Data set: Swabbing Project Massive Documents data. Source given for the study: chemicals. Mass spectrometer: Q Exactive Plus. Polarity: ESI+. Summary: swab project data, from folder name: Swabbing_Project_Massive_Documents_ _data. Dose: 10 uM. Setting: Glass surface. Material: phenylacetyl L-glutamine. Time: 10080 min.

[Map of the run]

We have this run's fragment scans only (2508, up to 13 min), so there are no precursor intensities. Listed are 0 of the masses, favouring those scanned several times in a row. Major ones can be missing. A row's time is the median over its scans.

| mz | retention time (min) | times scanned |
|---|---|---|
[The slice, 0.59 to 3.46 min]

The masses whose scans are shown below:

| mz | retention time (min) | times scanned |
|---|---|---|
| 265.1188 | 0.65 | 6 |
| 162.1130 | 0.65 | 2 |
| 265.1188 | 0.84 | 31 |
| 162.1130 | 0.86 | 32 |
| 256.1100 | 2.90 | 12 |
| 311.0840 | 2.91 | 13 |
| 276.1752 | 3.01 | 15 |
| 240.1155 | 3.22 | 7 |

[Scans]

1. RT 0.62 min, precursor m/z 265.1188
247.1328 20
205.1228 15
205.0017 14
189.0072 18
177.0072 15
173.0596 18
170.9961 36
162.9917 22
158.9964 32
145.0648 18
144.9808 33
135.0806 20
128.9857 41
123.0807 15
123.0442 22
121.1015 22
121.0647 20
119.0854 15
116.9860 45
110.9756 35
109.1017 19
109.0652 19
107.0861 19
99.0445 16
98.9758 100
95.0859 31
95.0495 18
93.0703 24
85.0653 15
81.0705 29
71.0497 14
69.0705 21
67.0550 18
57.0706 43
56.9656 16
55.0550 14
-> Ion formula C13H17N2O4+; adduct and structure open. A better scan would help confirm this.
Assigned peaks:
- 173.0596 C11H9O2+ loss of C2H8N2O2
- 145.0648 C10H9O+
- 135.0806 C9H11O+
- 123.0807 C8H11O+
- 123.0442 C7H7O2+
- 121.1015 C9H13+
- 121.0647 C8H9O+
- 119.0854 C9H11+
- 109.1017 C8H13+
- 109.0652 C7H9O+
- 107.0861 C8H11+
- 99.0445 C5H7O2+
- 95.0859 C7H11+
- 95.0495 C6H7O+
- 93.0703 C7H9+
- 85.0653 C5H9O+
- 81.0705 C6H9+
- 71.0497 C4H7O+
- 69.0705 C5H9+
- 67.0550 C5H7+
- 57.0706 C4H9+
- 55.0550 C4H7+

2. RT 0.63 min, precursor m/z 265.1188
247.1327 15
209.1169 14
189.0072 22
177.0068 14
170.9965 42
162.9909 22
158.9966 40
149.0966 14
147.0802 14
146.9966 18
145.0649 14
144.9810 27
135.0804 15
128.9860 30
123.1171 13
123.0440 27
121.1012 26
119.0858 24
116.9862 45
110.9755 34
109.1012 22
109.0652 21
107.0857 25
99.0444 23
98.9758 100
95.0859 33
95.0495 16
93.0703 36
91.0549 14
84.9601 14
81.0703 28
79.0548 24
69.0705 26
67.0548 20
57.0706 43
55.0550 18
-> Ion formula C13H17N2O4+; adduct and structure open. A better scan would help confirm this.
Assigned peaks:
- 209.1169 C12H17O3+ loss of CN2O
- 149.0966 C10H13O+
- 147.0802 C10H11O+
- 145.0649 C10H9O+
- 135.0804 C9H11O+
- 123.1171 C9H15+
- 123.0440 C7H7O2+
- 121.1012 C9H13+
- 119.0858 C9H11+
- 109.1012 C8H13+
- 109.0652 C7H9O+
- 107.0857 C8H11+
- 99.0444 C5H7O2+
- 95.0859 C7H11+
- 95.0495 C6H7O+
- 93.0703 C7H9+
- 91.0549 C7H7+
- 81.0703 C6H9+
- 79.0548 C6H7+
- 69.0705 C5H9+
- 67.0548 C5H7+
- 57.0706 C4H9+
- 55.0550 C4H7+

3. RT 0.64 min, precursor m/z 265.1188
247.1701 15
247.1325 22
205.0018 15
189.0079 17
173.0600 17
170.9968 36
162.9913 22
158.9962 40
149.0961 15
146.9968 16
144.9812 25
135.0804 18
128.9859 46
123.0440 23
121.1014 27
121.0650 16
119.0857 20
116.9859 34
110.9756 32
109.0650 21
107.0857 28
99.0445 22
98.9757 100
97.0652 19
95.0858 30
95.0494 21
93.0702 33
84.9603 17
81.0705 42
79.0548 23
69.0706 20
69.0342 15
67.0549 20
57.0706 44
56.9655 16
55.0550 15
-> Ion formula C13H17N2O4+; adduct and structure open. A better scan would help confirm this.
Assigned peaks:
- 173.0600 C11H9O2+ loss of C2H8N2O2
- 149.0961 C10H13O+
- 135.0804 C9H11O+
- 123.0440 C7H7O2+
- 121.1014 C9H13+
- 121.0650 C8H9O+
- 119.0857 C9H11+
- 109.0650 C7H9O+
- 107.0857 C8H11+
- 99.0445 C5H7O2+
- 97.0652 C6H9O+
- 95.0858 C7H11+
- 95.0494 C6H7O+
- 93.0702 C7H9+
- 81.0705 C6H9+
- 79.0548 C6H7+
- 69.0706 C5H9+
- 69.0342 C4H5O+
- 67.0549 C5H7+
- 57.0706 C4H9+
- 55.0550 C4H7+

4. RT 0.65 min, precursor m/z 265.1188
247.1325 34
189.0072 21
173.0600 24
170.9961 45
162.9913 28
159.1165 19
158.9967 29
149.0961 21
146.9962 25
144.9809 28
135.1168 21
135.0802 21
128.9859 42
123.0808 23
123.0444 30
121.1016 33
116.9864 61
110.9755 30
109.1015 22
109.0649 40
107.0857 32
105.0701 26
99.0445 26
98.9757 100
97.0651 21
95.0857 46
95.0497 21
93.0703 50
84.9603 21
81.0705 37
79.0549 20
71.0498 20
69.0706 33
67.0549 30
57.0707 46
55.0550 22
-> Ion formula C13H17N2O4+; adduct and structure open. A better scan would help confirm this.
Assigned peaks:
- 173.0600 C11H9O2+ loss of C2H8N2O2
- 159.1165 C12H15+
- 149.0961 C10H13O+
- 135.1168 C10H15+
- 135.0802 C9H11O+
- 123.0808 C8H11O+
- 123.0444 C7H7O2+
- 121.1016 C9H13+
- 109.1015 C8H13+
- 109.0649 C7H9O+
- 107.0857 C8H11+
- 105.0701 C8H9+
- 99.0445 C5H7O2+
- 97.0651 C6H9O+
- 95.0857 C7H11+
- 95.0497 C6H7O+
- 93.0703 C7H9+
- 81.0705 C6H9+
- 79.0549 C6H7+
- 71.0498 C4H7O+
- 69.0706 C5H9+
- 67.0549 C5H7+
- 57.0707 C4H9+
- 55.0550 C4H7+

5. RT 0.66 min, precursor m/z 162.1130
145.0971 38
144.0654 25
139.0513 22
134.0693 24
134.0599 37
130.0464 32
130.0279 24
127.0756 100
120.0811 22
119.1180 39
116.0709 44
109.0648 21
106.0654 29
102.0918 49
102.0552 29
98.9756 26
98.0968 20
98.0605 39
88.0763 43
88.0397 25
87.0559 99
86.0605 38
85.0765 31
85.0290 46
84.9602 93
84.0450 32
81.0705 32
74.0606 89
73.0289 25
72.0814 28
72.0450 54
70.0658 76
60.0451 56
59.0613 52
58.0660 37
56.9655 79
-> Best ion formula, uncertain: C7H16NO3+.
Assigned peaks:
- 127.0756 C7H11O2+ loss of H2O + NH3
- 116.0709 C5H10NO2+ loss of C2H6O
- 109.0648 C7H9O+ loss of 2 H2O + NH3
- 102.0918 C5H12NO+ loss of C2H4O2
- 102.0552 C4H8NO2+ loss of C3H8O
- 98.0968 C6H12N+ loss of CH2O2 + H2O
- 98.0605 C5H8NO+
- 88.0763 C4H10NO+ loss of C3H6O2
- 88.0397 C3H6NO2+ loss of C4H10O
- 86.0605 C4H8NO+ loss of C3H8O2
- 85.0290 C4H5O2+
- 84.0450 C4H6NO+
- 81.0705 C6H9+
- 74.0606 C3H8NO+ loss of C4H8O2
- 73.0289 C3H5O2+ loss of C4H11NO
- 72.0814 C4H10N+ loss of C3H6O3
- 72.0450 C3H6NO+ loss of C4H10O2
- 70.0658 C4H8N+ loss of C3H8O3
- 60.0451 C2H6NO+
- 58.0660 C3H8N+

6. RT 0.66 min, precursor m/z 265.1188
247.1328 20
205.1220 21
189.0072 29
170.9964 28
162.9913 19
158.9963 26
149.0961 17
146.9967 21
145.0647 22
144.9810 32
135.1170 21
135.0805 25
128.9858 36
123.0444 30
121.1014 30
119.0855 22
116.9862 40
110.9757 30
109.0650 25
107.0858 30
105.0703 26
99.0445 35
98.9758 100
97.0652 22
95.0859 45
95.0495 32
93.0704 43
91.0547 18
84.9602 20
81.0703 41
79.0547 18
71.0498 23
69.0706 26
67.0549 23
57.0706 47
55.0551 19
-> Ion formula C13H17N2O4+; adduct and structure open. A better scan would help confirm this.
Assigned peaks:
- 149.0961 C10H13O+
- 145.0647 C10H9O+
- 135.1170 C10H15+
- 135.0805 C9H11O+
- 123.0444 C7H7O2+
- 121.1014 C9H13+
- 119.0855 C9H11+
- 109.0650 C7H9O+
- 107.0858 C8H11+
- 105.0703 C8H9+
- 99.0445 C5H7O2+
- 97.0652 C6H9O+
- 95.0859 C7H11+
- 95.0495 C6H7O+
- 93.0704 C7H9+
- 91.0547 C7H7+
- 81.0703 C6H9+
- 79.0547 C6H7+
- 71.0498 C4H7O+
- 69.0706 C5H9+
- 67.0549 C5H7+
- 57.0706 C4H9+
- 55.0551 C4H7+

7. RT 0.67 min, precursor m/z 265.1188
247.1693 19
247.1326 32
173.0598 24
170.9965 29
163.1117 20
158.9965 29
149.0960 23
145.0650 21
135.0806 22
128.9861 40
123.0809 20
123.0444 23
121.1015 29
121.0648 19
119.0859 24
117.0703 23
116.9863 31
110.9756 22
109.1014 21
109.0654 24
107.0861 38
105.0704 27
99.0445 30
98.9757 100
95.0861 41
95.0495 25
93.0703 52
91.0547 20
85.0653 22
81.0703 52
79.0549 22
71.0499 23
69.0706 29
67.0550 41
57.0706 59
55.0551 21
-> Ion formula C13H17N2O4+; adduct and structure open. A better scan would help confirm this.
Assigned peaks:
- 173.0598 C11H9O2+ loss of C2H8N2O2
- 163.1117 C11H15O+
- 149.0960 C10H13O+
- 145.0650 C10H9O+
- 135.0806 C9H11O+
- 123.0809 C8H11O+
- 123.0444 C7H7O2+
- 121.1015 C9H13+
- 121.0648 C8H9O+
- 119.0859 C9H11+
- 117.0703 C9H9+
- 109.1014 C8H13+
- 109.0654 C7H9O+
- 107.0861 C8H11+
- 105.0704 C8H9+
- 99.0445 C5H7O2+
- 95.0861 C7H11+
- 95.0495 C6H7O+
- 93.0703 C7H9+
- 91.0547 C7H7+
- 85.0653 C5H9O+
- 81.0703 C6H9+
- 79.0549 C6H7+
- 71.0499 C4H7O+
- 69.0706 C5H9+
- 67.0550 C5H7+
- 57.0706 C4H9+
- 55.0551 C4H7+

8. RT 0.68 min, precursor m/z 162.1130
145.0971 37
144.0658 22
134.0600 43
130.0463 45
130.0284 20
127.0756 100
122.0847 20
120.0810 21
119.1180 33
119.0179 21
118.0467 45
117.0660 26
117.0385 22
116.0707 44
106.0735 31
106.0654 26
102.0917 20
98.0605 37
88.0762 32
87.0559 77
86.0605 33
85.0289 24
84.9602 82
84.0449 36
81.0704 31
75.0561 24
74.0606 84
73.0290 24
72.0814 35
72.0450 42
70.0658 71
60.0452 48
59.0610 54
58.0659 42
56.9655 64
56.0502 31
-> Best ion formula, uncertain: C7H16NO3+.

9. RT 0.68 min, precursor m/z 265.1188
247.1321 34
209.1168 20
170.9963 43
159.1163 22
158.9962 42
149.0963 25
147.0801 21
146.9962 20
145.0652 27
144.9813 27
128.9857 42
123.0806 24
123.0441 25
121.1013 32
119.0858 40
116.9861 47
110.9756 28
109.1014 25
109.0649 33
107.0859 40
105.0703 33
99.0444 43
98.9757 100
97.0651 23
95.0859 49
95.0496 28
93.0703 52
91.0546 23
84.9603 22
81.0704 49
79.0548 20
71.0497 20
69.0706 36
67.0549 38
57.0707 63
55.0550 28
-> Ion formula C13H17N2O4+; adduct and structure open. A better scan would help confirm this.
Assigned peaks:
- 209.1168 C12H17O3+ loss of CN2O
- 159.1163 C12H15+
- 149.0963 C10H13O+
- 147.0801 C10H11O+
- 145.0652 C10H9O+
- 123.0806 C8H11O+
- 123.0441 C7H7O2+
- 121.1013 C9H13+
- 119.0858 C9H11+
- 109.1014 C8H13+
- 109.0649 C7H9O+
- 107.0859 C8H11+
- 105.0703 C8H9+
- 99.0444 C5H7O2+
- 97.0651 C6H9O+
- 95.0859 C7H11+
- 95.0496 C6H7O+
- 93.0703 C7H9+
- 91.0546 C7H7+
- 81.0704 C6H9+
- 79.0548 C6H7+
- 71.0497 C4H7O+
- 69.0706 C5H9+
- 67.0549 C5H7+
- 57.0707 C4H9+
- 55.0550 C4H7+

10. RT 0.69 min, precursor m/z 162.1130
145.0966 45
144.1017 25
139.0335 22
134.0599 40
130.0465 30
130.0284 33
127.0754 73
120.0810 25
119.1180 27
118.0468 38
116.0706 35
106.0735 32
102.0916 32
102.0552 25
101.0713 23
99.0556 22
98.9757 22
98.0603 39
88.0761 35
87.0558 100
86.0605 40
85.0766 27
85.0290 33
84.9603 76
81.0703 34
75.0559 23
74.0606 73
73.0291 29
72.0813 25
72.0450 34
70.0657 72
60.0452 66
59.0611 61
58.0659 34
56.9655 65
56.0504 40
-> Best ion formula, uncertain: C7H16NO3+.

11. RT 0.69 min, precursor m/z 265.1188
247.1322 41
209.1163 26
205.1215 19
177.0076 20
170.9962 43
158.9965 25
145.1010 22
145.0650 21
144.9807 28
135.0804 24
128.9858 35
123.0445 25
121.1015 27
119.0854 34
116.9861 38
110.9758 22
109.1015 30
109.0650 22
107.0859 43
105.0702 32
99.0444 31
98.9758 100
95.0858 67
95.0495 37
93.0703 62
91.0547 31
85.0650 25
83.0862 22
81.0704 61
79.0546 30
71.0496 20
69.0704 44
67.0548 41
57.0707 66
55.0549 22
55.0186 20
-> Ion formula C13H17N2O4+; adduct and structure open. A better scan would help confirm this.
Assigned peaks:
- 209.1163 C12H17O3+ loss of CN2O
- 145.1010 C11H13+
- 145.0650 C10H9O+
- 135.0804 C9H11O+
- 123.0445 C7H7O2+
- 121.1015 C9H13+
- 119.0854 C9H11+
- 109.1015 C8H13+
- 109.0650 C7H9O+
- 107.0859 C8H11+
- 105.0702 C8H9+
- 99.0444 C5H7O2+
- 95.0858 C7H11+
- 95.0495 C6H7O+
- 93.0703 C7H9+
- 91.0547 C7H7+
- 85.0650 C5H9O+
- 83.0862 C6H11+
- 81.0704 C6H9+
- 79.0546 C6H7+
- 71.0496 C4H7O+
- 69.0704 C5H9+
- 67.0548 C5H7+
- 57.0707 C4H9+
- 55.0549 C4H7+
- 55.0186 C3H3O+

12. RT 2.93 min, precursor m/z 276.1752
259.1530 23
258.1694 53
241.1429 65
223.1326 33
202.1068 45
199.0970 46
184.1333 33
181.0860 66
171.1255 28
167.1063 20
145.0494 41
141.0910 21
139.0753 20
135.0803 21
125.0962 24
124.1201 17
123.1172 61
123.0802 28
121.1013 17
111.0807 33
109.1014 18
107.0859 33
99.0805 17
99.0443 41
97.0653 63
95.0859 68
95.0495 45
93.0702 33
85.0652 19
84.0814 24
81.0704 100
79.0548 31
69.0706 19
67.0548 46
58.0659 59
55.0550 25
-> By mass alone: 123.1172 C9H15+, 109.1014 C8H13+, 95.0859 C7H11+, 93.0702 C7H9+, 84.0814 C5H10N+, 81.0704 C6H9+, 79.0548 C6H7+, 69.0706 C5H9+, 67.0548 C5H7+, 58.0659 C3H8N+, 55.0550 C4H7+. Often a marker: 84.0814 (lysine or pipecolate immonium); isomers are possible.

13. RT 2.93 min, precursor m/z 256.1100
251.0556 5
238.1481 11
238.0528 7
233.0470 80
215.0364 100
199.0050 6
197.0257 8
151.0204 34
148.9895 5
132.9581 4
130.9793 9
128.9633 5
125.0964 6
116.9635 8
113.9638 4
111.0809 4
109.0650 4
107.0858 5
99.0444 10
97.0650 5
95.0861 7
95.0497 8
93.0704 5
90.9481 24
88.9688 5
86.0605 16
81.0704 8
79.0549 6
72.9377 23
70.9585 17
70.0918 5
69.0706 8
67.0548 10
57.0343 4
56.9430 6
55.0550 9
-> Probably not a sample metabolite as such: iron adduct ion, FeC10H25O2Na+.

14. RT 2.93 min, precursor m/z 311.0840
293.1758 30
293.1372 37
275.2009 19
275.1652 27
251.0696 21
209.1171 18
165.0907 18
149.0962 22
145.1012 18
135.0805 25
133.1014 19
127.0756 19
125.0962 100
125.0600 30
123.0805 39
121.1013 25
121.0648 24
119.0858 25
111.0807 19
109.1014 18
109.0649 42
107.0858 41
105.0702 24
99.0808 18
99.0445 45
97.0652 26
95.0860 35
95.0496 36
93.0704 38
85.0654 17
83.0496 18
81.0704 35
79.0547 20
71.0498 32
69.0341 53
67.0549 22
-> Tentative formulas, best first: C19H16ClO2+ 0.37; C18H16O3P+ 0.32. By mass alone: 145.1012 C11H13+, 119.0858 C9H11+, 109.1014 C8H13+, 107.0858 C8H11+, 105.0702 C8H9+, 95.0860 C7H11+, 93.0704 C7H9+, 85.0654 C5H9O+, 81.0704 C6H9+, 79.0547 C6H7+, 71.0498 C4H7O+, 69.0341 C4H5O+, 67.0549 C5H7+.

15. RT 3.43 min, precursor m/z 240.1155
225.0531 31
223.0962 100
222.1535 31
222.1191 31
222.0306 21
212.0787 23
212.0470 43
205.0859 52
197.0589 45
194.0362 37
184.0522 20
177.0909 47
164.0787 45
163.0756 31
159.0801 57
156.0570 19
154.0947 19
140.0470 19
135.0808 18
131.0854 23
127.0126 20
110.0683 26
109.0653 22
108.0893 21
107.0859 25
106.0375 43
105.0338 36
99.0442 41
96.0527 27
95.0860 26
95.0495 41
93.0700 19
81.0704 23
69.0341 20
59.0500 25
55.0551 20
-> Losses from the precursor: C4H8 to 184.0522. By mass alone: 131.0854 C10H11+, 107.0859 C8H11+, 95.0860 C7H11+, 93.0700 C7H9+, 81.0704 C6H9+, 69.0341 C4H5O+, 59.0500 C3H7O+, 55.0551 C4H7+.

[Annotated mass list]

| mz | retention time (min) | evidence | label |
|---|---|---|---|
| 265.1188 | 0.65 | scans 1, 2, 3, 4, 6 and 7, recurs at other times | probably C13H17N2O4+ (perhaps background, or a peak's tail) |
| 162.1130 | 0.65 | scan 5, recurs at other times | tentatively C7H16NO3+ (perhaps background, or a peak's tail) |
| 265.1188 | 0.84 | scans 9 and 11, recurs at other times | probably C13H17N2O4+ (perhaps background, or a peak's tail) |
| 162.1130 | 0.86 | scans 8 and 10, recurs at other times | tentatively C7H16NO3+ (perhaps background, or a peak's tail) |
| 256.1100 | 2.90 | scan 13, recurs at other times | probably an iron adduct ion (perhaps background, or a peak's tail) |
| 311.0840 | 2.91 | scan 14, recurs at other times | unknown (perhaps background, or a peak's tail) |
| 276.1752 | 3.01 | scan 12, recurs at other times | unknown (perhaps background, or a peak's tail) |
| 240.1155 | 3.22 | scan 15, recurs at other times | unknown (perhaps background, or a peak's tail) |